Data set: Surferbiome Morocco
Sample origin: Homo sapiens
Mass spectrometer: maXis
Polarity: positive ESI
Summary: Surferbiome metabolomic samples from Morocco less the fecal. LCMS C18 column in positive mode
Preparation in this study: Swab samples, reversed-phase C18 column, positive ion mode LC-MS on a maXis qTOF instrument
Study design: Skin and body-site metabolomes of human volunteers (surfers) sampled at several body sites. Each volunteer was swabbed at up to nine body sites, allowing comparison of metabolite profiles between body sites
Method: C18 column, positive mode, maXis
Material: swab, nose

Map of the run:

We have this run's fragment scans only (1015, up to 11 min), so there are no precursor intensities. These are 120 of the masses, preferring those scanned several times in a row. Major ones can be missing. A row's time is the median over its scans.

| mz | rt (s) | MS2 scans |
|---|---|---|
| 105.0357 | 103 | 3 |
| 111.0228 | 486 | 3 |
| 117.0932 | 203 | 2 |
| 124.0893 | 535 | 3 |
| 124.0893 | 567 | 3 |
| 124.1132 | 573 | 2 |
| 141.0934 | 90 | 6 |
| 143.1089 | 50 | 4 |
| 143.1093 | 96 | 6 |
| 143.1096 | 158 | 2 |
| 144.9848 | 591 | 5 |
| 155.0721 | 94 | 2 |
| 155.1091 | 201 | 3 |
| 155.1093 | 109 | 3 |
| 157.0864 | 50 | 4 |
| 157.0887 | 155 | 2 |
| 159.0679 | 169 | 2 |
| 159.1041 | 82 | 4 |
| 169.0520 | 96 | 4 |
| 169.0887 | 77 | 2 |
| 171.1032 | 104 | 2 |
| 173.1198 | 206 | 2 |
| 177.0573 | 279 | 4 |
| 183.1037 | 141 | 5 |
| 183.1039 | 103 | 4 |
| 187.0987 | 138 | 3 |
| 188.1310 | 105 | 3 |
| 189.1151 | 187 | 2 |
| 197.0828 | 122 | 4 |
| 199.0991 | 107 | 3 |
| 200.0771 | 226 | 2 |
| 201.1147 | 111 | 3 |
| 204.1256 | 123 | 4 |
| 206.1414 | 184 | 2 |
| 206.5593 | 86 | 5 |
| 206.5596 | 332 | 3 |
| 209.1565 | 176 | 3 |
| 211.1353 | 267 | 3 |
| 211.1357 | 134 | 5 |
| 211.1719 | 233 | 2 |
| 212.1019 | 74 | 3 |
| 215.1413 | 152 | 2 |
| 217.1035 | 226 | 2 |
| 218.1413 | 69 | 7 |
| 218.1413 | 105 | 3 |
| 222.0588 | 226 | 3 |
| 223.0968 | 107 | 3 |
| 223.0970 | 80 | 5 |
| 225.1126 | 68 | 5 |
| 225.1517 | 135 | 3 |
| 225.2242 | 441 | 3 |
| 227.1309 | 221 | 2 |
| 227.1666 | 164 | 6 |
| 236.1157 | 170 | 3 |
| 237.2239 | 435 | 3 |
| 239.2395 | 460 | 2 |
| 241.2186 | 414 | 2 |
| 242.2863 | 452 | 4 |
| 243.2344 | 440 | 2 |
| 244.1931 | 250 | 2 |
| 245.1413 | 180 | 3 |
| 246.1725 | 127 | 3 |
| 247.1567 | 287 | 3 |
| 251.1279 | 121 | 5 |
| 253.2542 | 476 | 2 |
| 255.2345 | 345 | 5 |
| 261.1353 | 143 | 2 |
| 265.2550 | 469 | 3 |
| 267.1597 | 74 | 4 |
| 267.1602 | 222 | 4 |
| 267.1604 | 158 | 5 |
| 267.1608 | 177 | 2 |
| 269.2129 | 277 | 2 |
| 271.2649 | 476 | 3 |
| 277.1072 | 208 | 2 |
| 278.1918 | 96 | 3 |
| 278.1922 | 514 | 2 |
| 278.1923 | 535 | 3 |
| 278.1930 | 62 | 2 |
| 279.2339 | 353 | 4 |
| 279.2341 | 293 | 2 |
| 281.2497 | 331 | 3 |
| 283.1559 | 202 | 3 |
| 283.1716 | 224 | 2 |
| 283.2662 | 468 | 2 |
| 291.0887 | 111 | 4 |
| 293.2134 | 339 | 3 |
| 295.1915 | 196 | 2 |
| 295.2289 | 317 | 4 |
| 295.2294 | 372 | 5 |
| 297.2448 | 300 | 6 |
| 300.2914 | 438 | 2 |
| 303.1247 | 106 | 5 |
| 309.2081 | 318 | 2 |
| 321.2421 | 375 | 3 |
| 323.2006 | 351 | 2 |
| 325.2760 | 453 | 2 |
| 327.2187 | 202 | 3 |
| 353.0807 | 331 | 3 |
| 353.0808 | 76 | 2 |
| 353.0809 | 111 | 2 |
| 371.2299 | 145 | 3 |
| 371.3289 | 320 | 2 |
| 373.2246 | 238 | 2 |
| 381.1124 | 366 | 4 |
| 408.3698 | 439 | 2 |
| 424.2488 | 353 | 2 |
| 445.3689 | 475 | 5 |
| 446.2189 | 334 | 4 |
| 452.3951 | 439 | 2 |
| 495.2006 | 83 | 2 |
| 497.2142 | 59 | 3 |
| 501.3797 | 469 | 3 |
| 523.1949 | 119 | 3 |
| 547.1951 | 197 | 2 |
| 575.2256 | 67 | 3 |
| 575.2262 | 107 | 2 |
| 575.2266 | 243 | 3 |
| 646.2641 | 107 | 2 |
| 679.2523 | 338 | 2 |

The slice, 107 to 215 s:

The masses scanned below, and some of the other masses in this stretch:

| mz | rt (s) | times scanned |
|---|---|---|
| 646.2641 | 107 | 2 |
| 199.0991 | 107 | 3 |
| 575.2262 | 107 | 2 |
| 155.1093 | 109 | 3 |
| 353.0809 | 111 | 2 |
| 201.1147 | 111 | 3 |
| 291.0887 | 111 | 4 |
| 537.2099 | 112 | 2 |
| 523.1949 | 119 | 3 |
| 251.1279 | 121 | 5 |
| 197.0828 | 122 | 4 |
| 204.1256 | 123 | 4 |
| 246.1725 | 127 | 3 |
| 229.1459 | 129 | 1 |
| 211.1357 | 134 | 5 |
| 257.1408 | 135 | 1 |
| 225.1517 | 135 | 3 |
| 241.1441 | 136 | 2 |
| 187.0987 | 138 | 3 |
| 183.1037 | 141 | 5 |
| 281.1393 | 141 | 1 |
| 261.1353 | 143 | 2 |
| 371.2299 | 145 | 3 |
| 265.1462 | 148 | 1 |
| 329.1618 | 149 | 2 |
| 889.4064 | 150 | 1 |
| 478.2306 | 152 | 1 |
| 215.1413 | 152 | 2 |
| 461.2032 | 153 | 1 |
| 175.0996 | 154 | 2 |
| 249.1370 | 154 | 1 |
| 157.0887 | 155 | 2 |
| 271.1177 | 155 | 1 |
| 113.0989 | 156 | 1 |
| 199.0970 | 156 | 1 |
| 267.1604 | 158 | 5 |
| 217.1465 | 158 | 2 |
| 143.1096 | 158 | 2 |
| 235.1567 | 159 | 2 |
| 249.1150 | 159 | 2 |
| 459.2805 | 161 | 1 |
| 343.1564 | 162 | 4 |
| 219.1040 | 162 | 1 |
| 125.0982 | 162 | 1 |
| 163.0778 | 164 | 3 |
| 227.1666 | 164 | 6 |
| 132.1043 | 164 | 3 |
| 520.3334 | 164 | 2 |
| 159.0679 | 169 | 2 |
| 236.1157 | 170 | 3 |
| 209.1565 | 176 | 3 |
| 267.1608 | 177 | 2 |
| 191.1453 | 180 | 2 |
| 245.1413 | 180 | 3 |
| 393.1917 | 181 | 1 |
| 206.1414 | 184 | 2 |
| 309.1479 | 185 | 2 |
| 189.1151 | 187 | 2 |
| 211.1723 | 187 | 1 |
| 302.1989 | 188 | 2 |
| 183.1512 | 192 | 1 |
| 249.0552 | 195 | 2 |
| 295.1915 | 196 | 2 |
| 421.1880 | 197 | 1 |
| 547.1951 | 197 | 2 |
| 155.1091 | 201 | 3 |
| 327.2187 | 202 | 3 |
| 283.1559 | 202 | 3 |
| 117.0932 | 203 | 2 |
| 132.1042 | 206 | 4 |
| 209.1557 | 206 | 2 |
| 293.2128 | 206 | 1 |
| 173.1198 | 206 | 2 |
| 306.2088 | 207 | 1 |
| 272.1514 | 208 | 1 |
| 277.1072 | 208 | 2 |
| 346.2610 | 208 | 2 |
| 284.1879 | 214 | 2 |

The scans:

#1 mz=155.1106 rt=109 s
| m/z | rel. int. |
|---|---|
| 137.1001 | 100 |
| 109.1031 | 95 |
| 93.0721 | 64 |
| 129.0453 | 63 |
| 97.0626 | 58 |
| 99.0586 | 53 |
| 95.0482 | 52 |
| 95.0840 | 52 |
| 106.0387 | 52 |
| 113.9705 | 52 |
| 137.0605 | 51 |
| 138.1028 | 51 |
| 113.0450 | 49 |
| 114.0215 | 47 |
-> Precursor loses H2O to 137.1001. Fragments with one fitting formula: 93.0721 C7H9+.

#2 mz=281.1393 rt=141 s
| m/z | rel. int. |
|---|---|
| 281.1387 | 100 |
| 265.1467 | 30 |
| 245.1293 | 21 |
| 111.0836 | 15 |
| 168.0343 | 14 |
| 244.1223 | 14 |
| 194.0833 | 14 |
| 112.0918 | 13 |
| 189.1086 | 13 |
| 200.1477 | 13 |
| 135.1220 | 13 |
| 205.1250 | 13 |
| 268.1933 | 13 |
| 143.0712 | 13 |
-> Ion formula probably C15H21O5+. This spectrum alone may not be enough to confirm it. Some main peaks are unassigned, so the spectrum may be mixed.

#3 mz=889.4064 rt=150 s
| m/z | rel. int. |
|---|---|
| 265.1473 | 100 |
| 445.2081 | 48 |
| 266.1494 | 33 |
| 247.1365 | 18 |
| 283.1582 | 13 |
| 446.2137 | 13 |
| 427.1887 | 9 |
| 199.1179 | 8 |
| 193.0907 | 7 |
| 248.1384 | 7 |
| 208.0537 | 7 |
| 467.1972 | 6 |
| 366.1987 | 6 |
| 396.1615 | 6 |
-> Ion formula probably C42H65O20+. Confidence 0.68.
Annotated peaks:
427.1887 C17H31O12+
283.1582 C15H23O5+
265.1473 C15H21O4+
247.1365 C15H19O3+

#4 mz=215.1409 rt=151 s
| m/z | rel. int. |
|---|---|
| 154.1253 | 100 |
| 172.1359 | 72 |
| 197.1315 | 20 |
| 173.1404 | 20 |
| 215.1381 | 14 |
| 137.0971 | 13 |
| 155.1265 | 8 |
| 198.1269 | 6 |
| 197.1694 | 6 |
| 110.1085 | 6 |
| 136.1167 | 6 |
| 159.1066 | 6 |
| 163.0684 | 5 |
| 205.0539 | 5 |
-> C10H19N2O3+; most likely C10H18N2O3 as [M+H]+. No structure assigned. Confidence 0.94.
Structure candidates for C10H18N2O3 [M+H]+, most likely first:
Dethiobiotin, CC1NC(=O)NC1CCCCCC(=O)O 37%
2-[1-[(carbamoylamino)methyl]cyclohexyl]acetic acid, NC(=O)NCC1(CC(=O)O)CCCCC1 16%
none of these 47%
Annotated peaks:
197.1315 C10H17N2O2+ (H2O lost)
172.1359 C9H18NO2+ (HNCO lost)
154.1253 C9H16NO+ (CH3NO2 lost)
137.0971 C9H13O+ (CH6N2O2 lost)

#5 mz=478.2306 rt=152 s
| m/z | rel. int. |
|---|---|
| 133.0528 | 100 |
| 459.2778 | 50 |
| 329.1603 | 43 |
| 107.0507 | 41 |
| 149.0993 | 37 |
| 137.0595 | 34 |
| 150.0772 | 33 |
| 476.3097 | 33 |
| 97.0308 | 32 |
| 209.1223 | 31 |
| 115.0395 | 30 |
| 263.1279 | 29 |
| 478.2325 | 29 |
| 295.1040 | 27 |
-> The ion is C21H36NO11+. Confidence 0.97.
Annotated peaks:
478.2325 precursor
329.1603 C16H25O7+
295.1040 C11H19O9+
150.0772 C5H12NO4+
137.0595 C8H9O2+
115.0395 C5H7O3+
107.0507 C7H7O+
97.0308 C5H5O2+

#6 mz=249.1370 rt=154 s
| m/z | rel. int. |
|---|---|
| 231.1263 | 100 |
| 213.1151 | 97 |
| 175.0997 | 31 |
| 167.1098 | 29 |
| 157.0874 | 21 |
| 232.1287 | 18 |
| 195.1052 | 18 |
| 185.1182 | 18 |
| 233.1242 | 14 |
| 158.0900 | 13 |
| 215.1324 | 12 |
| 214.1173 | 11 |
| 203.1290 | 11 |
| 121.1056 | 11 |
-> Tentatively the lipid MG 8:1;O2 (C11H20O6, [M+H]+). Confidence 0.51.
Annotated peaks:
231.1263 C11H19O5+ (H2O lost)
213.1151 C11H17O4+ (2 H2O lost)
203.1290 C10H19O4+ (CH2O2 lost)
195.1052 C11H15O3+ (3 H2O lost)
185.1182 C10H17O3+ (CH2O2 + H2O lost)
175.0997 C8H15O4+ (C3H6O2 lost)
167.1098 C10H15O2+
157.0874 C8H13O3+ (C3H8O3 lost)

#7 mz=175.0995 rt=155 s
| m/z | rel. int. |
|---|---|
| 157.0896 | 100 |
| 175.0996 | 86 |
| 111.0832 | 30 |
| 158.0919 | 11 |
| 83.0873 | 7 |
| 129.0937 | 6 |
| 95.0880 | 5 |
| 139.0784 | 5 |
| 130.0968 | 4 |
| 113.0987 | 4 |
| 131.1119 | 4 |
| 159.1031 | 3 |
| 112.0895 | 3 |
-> The ion is C8H15O4+. This scan alone may not settle the call.

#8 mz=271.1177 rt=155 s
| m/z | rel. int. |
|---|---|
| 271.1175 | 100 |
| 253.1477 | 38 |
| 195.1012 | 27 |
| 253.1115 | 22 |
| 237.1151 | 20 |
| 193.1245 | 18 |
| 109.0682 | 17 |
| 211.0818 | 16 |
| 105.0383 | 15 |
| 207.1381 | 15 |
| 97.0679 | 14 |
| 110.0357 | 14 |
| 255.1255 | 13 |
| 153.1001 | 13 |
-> Appears at about the same time as scan 6, and the two masses fit one molecule, C11H20O6, as [M+H]+ there and [M+Na]+ here. So this ion is probably C11H20NaO6+.

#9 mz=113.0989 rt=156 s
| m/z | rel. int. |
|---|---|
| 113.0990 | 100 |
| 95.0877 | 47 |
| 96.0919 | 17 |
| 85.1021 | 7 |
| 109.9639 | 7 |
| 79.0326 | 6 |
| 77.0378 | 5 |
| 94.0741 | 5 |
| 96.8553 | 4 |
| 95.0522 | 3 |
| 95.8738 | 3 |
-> Precursor loses H2O to 95.0877. Fragments with one fitting formula: 95.0877 C7H11+, 85.1021 C6H13+.

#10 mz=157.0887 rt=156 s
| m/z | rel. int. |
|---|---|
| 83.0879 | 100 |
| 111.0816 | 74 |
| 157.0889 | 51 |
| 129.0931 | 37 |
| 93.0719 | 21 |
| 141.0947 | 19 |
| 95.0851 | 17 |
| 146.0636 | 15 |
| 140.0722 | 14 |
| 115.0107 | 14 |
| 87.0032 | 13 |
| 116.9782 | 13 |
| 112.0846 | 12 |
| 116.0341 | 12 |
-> The ion is C8H13O3+. This scan alone may not settle the call. Confidence 0.95.
Structure candidates, most likely first:
Suberic acid, O=C(O)CCCCCCC(=O)O as [M+H-H2O]+ 11%
3,3,5-trimethyloxane-2,6-dione, CC1CC(C)(C)C(=O)OC1=O as [M+H]+ 6%
3,3,5,5-tetramethyloxolane-2,4-dione, CC1(C)OC(=O)C(C)(C)C1=O as [M+H]+ 4%
none of these 79%
Annotated peaks:
157.0889 precursor
129.0931 C7H13O2+ (CO lost)
111.0816 C7H11O+ (CH2O2 lost)
95.0851 C7H11+ (CH2O3 lost)
93.0719 C7H9+ (CH2O2 + H2O lost)
83.0879 C6H11+ (C2H2O3 lost)

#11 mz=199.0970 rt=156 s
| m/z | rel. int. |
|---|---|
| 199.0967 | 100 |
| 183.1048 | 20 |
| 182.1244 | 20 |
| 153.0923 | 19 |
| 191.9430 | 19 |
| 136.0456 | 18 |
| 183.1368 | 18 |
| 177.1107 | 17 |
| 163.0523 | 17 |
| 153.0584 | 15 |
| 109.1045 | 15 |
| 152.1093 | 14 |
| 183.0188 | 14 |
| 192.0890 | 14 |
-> Ion formula probably C10H15O4+. Some main peaks are unassigned, so the spectrum may be mixed.

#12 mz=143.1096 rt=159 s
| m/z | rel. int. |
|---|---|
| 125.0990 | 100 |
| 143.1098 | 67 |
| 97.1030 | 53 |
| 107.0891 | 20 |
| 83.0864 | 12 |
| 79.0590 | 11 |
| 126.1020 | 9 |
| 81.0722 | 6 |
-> Precursor loses H2O to 125.0990, 2 H2O to 107.0891, CH2O2 to 97.1030. Fragments with one fitting formula: 97.1030 C7H13+, 81.0722 C6H9+.

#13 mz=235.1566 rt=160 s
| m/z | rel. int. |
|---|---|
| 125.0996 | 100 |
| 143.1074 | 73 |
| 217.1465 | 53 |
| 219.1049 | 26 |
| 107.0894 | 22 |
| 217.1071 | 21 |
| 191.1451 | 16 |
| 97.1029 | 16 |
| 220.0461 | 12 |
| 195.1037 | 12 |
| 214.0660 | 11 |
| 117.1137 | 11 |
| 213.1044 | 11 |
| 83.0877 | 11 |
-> The ion is C11H23O5+. This scan alone may not settle the call. Some main peaks are unassigned, so the spectrum may be mixed.

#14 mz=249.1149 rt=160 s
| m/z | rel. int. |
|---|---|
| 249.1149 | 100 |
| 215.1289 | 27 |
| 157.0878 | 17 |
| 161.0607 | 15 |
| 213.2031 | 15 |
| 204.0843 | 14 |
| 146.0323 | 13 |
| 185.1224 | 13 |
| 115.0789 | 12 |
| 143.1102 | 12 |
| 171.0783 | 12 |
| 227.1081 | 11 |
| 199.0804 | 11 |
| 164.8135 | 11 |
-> Ion formula probably C14H17O4+. This scan alone may not settle the call.

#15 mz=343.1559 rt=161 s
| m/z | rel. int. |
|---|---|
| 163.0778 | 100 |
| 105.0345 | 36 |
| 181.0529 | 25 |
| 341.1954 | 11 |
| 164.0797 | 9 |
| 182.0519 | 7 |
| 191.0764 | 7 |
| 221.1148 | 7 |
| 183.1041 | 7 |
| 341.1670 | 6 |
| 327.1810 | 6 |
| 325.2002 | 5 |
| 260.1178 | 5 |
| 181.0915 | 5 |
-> [M+H]+ of C20H22O5; probably Di(propylene glycol) dibenzoate, CC(COCC(C)OC(=O)c1ccccc1)OC(=O)c1ccccc1 or a near isomer. Confidence 0.74. Likely class: Benzene and substituted derivatives.
Structure candidates for C20H22O5 [M+H]+, most likely first:
Di(propylene glycol) dibenzoate, CC(COCC(C)OC(=O)c1ccccc1)OC(=O)c1ccccc1 43%
2-(2-benzoyloxypropoxy)propyl benzoate, CC(COC(=O)c1ccccc1)OCC(C)OC(=O)c1ccccc1 11%
3-(3-benzoyloxypropoxy)propyl benzoate, O=C(OCCCOCCCOC(=O)c1ccccc1)c1ccccc1 7%
none of these 39%
Annotated peaks:
183.1041 C10H15O3+
181.0529 C9H9O4+
163.0778 C10H11O2+
105.0345 C7H5O+

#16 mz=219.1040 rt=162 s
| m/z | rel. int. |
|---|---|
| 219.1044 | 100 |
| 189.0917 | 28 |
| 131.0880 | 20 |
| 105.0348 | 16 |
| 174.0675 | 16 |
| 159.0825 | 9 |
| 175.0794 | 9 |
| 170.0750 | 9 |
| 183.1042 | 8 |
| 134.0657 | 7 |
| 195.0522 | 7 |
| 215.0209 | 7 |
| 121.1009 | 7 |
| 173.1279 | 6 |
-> Ion formula probably C13H15O3+.

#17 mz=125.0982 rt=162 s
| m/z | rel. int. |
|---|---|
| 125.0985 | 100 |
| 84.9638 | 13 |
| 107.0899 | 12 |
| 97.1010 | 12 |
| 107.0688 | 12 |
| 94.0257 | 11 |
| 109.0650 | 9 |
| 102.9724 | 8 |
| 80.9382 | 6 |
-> Ion formula probably C8H13O+. This scan alone may not settle the call.

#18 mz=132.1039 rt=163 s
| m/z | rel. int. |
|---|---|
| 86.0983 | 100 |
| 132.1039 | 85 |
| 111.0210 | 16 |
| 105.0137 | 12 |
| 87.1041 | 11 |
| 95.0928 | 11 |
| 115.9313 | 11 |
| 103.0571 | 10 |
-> Tentatively Leucine, CC(C)CC(N)C(=O)O or a related isomer (C6H13NO2, [M+H]+). This scan alone may not settle the call. Confidence 0.54.
Annotated peaks:
132.1039 precursor
86.0983 C5H12N+ (CH2O2 lost)

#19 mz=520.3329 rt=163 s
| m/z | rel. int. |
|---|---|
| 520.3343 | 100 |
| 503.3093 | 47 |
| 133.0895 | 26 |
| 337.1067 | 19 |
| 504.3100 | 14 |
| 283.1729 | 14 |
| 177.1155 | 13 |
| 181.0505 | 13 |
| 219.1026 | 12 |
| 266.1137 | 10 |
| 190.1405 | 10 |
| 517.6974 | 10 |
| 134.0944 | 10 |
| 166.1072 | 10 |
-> Ion formula probably C22H50NO12+. This scan alone may not settle the call. Confidence 0.71.
Annotated peaks:
520.3343 precursor
503.3093 C22H47O12+ (NH3 lost)
283.1729 C19H23O2+
219.1026 C13H15O3+
181.0505 C9H9O4+
166.1072 C6H16NO4+

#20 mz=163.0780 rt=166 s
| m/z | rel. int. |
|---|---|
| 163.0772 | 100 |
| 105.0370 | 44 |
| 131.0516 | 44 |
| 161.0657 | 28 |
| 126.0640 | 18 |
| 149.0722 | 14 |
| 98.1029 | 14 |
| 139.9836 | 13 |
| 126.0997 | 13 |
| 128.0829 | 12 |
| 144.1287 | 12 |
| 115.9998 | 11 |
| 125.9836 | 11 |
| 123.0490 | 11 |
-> Ion formula probably C10H11O2+. This scan alone may not settle the call. Some main peaks are unassigned, so the spectrum may be mixed.

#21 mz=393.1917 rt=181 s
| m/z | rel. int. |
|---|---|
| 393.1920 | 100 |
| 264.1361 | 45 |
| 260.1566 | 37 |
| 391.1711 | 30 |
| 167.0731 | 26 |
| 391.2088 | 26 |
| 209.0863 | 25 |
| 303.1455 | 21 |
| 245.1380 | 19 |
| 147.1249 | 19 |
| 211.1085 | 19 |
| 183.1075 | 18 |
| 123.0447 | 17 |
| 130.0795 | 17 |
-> Ion formula probably C19H30NaO7+. Another ion of the same compound would help confirm this.

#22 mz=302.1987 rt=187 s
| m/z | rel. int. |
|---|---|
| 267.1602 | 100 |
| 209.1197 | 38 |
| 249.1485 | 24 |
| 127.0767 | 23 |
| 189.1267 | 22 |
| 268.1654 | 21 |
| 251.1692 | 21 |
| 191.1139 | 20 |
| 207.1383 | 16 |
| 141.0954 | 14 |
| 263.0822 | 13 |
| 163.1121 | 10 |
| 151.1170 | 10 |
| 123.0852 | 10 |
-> The ion is C15H28NO5+. Confidence 0.96.
Annotated peaks:
267.1602 C15H23O4+ (H2O + NH3 lost)
249.1485 C15H21O3+ (2 H2O + NH3 lost)
209.1197 C12H17O3+
207.1383 C13H19O2+
163.1121 C11H15O+
127.0767 C7H11O2+

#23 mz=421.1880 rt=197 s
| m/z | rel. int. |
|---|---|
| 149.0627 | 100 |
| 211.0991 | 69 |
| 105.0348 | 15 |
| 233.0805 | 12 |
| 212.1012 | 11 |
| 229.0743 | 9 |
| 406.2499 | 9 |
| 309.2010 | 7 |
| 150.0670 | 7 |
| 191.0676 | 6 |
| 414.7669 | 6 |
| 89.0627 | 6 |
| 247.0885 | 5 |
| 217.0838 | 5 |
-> The ion is C22H29O8+. Confidence 1.00. Likely class: Benzene and substituted derivatives.
Annotated peaks:
233.0805 C13H13O4+
229.0743 C10H13O6+
211.0991 C11H15O4+
149.0627 C9H9O2+
105.0348 C7H5O+

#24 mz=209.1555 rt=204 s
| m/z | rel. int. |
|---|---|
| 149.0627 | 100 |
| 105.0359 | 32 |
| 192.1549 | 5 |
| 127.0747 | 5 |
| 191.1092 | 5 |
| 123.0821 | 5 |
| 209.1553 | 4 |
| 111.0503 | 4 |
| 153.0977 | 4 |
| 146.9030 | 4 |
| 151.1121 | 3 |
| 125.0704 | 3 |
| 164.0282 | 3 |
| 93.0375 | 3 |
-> The ion is C13H21O2+. This scan alone may not settle the call. Some main peaks are unassigned, so the spectrum may be mixed.

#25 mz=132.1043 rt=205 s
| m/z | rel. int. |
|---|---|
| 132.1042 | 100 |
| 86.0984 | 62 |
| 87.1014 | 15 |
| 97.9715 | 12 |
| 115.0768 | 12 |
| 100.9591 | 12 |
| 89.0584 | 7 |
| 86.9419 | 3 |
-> Tentatively Leucine, CC(C)CC(N)C(=O)O or a related isomer (C6H13NO2, [M+H]+). Confidence 0.53. Likely class: Carboxylic acids and derivatives. This scan alone may not settle the call.
Annotated peaks:
132.1042 precursor
115.0768 C6H11O2+ (NH3 lost)
86.0984 C5H12N+ (CH2O2 lost)

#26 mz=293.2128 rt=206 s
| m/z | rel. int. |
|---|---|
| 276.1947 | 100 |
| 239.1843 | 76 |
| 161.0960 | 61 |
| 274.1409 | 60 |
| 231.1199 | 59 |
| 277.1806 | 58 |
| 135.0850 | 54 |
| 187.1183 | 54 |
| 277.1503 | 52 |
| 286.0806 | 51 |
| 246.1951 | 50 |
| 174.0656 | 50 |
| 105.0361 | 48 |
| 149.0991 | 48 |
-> Ion formula probably C18H29O3+. This scan alone may not settle the call.

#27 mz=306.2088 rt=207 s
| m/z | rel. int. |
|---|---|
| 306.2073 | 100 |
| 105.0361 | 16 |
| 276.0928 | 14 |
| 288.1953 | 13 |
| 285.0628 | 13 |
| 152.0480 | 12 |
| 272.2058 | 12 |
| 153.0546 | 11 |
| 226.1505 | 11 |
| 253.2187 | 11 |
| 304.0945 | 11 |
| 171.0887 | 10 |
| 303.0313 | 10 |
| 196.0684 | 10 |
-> Ion formula probably C18H28NO3+.

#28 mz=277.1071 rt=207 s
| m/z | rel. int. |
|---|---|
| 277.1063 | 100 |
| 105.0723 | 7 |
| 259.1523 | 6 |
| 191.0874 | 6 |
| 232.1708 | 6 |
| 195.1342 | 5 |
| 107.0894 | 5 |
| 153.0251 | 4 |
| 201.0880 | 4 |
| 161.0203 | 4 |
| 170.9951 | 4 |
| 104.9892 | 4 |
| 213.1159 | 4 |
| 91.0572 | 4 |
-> Ion formula probably C13H18NaO5+. Another ion of the same compound would help confirm this.

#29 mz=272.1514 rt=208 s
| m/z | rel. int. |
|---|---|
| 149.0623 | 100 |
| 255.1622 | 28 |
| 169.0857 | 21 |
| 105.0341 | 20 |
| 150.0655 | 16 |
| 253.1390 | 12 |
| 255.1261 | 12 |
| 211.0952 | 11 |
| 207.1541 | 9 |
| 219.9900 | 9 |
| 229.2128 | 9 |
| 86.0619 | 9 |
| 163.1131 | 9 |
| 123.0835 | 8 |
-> Ion formula probably C13H22NO5+. Confidence 0.54.
Structure candidates for C13H18O5 [M+NH4]+, most likely first:
2-[2-(2-hydroxyethoxy)ethoxy]ethyl benzoate, O=C(OCCOCCOCCO)c1ccccc1 20%
none of these 80%
Annotated peaks:
255.1261 C13H19O5+ (NH3 lost)
169.0857 C9H13O3+
163.1131 C11H15O+
149.0623 C9H9O2+
105.0341 C7H5O+
86.0619 C4H8NO+

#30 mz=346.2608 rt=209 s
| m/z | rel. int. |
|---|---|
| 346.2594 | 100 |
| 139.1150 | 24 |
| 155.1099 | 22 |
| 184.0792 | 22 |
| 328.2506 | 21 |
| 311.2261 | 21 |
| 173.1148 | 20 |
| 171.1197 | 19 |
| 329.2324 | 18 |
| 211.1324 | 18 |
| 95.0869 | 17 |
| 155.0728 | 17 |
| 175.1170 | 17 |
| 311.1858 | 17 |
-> Ion formula probably C18H36NO5+. This scan alone may not settle the call.

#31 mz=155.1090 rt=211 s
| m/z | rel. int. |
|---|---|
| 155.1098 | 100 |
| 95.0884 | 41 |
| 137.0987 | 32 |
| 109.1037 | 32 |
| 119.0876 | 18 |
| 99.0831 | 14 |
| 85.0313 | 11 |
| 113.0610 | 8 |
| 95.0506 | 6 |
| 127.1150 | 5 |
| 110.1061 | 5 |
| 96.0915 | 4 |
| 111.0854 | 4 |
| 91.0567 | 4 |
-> C9H15O2+; most likely C9H14O2 as [M+H]+. No structure assigned. Confidence 0.92. Likely class: Lactones. This scan alone may not settle the call.
Structure candidates for C9H14O2 [M+H]+, most likely first:
Octahydrocoumarin, trans-(-)-, O=C1CCC2CCCCC2O1 30%
5-pent-1-enyloxolan-2-one, CCCC=CC1CCC(=O)O1 16%
5-(3-methylbut-1-enyl)oxolan-2-one, CC(C)C=CC1CCC(=O)O1 4%
5-(2,2-dimethylcyclopropyl)oxolan-2-one, CC1(C)CC1C1CCC(=O)O1 3%
none of these 47%
Annotated peaks:
155.1098 precursor
137.0987 C9H13O+ (H2O lost)
119.0876 C9H11+ (2 H2O lost)
113.0610 C6H9O2+ (C3H6 lost)
109.1037 C8H13+ (CH2O2 lost)
95.0506 C6H7O+ (C3H8O lost)
91.0567 C7H7+

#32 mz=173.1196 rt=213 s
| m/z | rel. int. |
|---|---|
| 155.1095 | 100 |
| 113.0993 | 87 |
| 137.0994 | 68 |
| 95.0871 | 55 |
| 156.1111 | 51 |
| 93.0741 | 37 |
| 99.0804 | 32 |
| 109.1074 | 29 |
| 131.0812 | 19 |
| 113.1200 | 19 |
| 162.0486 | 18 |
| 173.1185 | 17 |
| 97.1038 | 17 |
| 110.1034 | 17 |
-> The ion is C9H17O3+. This scan alone may not settle the call. Some main peaks are unassigned, so the spectrum may be mixed.

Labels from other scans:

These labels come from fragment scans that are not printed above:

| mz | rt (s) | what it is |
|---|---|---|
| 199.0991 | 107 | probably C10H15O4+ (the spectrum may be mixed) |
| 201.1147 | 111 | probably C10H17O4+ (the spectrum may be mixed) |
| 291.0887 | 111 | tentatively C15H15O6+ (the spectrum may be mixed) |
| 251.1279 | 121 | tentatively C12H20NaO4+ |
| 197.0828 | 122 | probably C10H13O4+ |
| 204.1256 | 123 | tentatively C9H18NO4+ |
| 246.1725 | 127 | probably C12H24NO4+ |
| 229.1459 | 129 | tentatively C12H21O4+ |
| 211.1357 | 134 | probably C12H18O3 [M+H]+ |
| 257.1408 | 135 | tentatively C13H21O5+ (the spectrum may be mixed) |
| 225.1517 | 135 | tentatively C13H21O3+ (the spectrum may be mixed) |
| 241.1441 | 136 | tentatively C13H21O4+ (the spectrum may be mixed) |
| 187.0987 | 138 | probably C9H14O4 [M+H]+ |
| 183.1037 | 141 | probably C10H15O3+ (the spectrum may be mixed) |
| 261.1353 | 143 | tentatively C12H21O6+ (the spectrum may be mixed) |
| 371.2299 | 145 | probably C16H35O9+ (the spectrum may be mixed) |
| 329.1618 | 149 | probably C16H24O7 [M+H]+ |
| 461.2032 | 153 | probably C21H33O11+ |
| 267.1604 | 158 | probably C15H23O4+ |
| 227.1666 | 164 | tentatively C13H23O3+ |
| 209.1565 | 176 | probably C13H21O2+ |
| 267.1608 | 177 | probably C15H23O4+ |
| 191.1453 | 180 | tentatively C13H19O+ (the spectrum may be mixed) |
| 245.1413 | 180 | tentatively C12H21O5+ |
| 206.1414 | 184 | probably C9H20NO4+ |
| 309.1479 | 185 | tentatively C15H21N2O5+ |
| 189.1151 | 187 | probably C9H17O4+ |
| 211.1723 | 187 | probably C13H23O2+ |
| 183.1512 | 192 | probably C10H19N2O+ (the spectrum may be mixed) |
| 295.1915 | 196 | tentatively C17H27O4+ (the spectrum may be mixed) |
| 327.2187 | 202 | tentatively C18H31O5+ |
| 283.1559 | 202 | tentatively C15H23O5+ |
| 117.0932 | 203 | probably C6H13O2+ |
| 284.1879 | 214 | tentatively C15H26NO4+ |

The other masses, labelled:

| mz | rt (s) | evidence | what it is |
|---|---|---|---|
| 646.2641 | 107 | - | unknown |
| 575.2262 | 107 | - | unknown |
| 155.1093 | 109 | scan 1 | unknown |
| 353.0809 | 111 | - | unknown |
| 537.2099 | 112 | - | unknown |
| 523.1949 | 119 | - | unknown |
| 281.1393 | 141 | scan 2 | tentatively C15H21O5+ (the spectrum may be mixed) |
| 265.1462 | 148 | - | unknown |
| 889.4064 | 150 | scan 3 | tentatively C42H65O20+ |
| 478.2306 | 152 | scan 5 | C21H36NO11+ |
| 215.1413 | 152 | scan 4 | probably C10H18N2O3 [M+H]+ |
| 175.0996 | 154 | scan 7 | probably C8H15O4+ |
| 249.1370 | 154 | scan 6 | tentatively MG 8:1;O2, C11H20O6 [M+H]+ |
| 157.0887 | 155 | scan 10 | probably C8H13O3+ |
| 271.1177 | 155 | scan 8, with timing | probably [M+Na]+ of the molecule that gives 249.1370 (tentatively MG 8:1;O2) |
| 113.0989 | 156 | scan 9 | unknown |
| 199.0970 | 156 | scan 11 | tentatively C10H15O4+ (the spectrum may be mixed) |
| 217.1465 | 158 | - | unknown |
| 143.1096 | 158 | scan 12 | unknown |
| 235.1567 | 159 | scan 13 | probably C11H23O5+ (the spectrum may be mixed) |
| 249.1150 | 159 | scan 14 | tentatively C14H17O4+ |
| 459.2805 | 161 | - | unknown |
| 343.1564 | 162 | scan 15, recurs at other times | likely Di(propylene glycol) dibenzoate or an isomer, C20H22O5 [M+H]+, usually a lab contaminant (perhaps background, or a peak's tail) |
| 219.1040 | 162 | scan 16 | tentatively C13H15O3+ |
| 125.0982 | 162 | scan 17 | tentatively C8H13O+ |
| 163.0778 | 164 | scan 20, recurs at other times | tentatively C10H11O2+ (the spectrum may be mixed) (perhaps background, or a peak's tail) |
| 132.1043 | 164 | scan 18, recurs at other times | tentatively Leucine or an isomer, C6H13NO2 [M+H]+ (perhaps background, or a peak's tail) |
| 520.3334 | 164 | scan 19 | tentatively C22H50NO12+ |
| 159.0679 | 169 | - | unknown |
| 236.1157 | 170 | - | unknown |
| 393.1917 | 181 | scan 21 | tentatively C19H30NaO7+ |
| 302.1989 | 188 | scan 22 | C15H28NO5+ |
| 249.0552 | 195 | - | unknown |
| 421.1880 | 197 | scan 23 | C22H29O8+ |
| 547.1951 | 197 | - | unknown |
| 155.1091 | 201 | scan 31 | probably C9H14O2 [M+H]+ |
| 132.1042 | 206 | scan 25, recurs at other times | tentatively Leucine or an isomer, C6H13NO2 [M+H]+ (perhaps background, or a peak's tail) |
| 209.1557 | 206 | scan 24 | probably C13H21O2+ (the spectrum may be mixed) |
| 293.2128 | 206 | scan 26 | tentatively C18H29O3+ |
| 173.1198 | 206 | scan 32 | probably C9H17O3+ (the spectrum may be mixed) |
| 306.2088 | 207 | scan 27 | tentatively C18H28NO3+ |
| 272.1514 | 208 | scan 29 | tentatively C13H22NO5+ |
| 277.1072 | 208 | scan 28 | tentatively C13H18NaO5+ |
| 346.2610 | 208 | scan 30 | tentatively C18H36NO5+ |

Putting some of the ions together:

- At 154 s, 2 masses probably come from one molecule, tentatively MG 8:1;O2 (C11H20O6): 249.1370 [M+H]+ and 271.1177 [M+Na]+.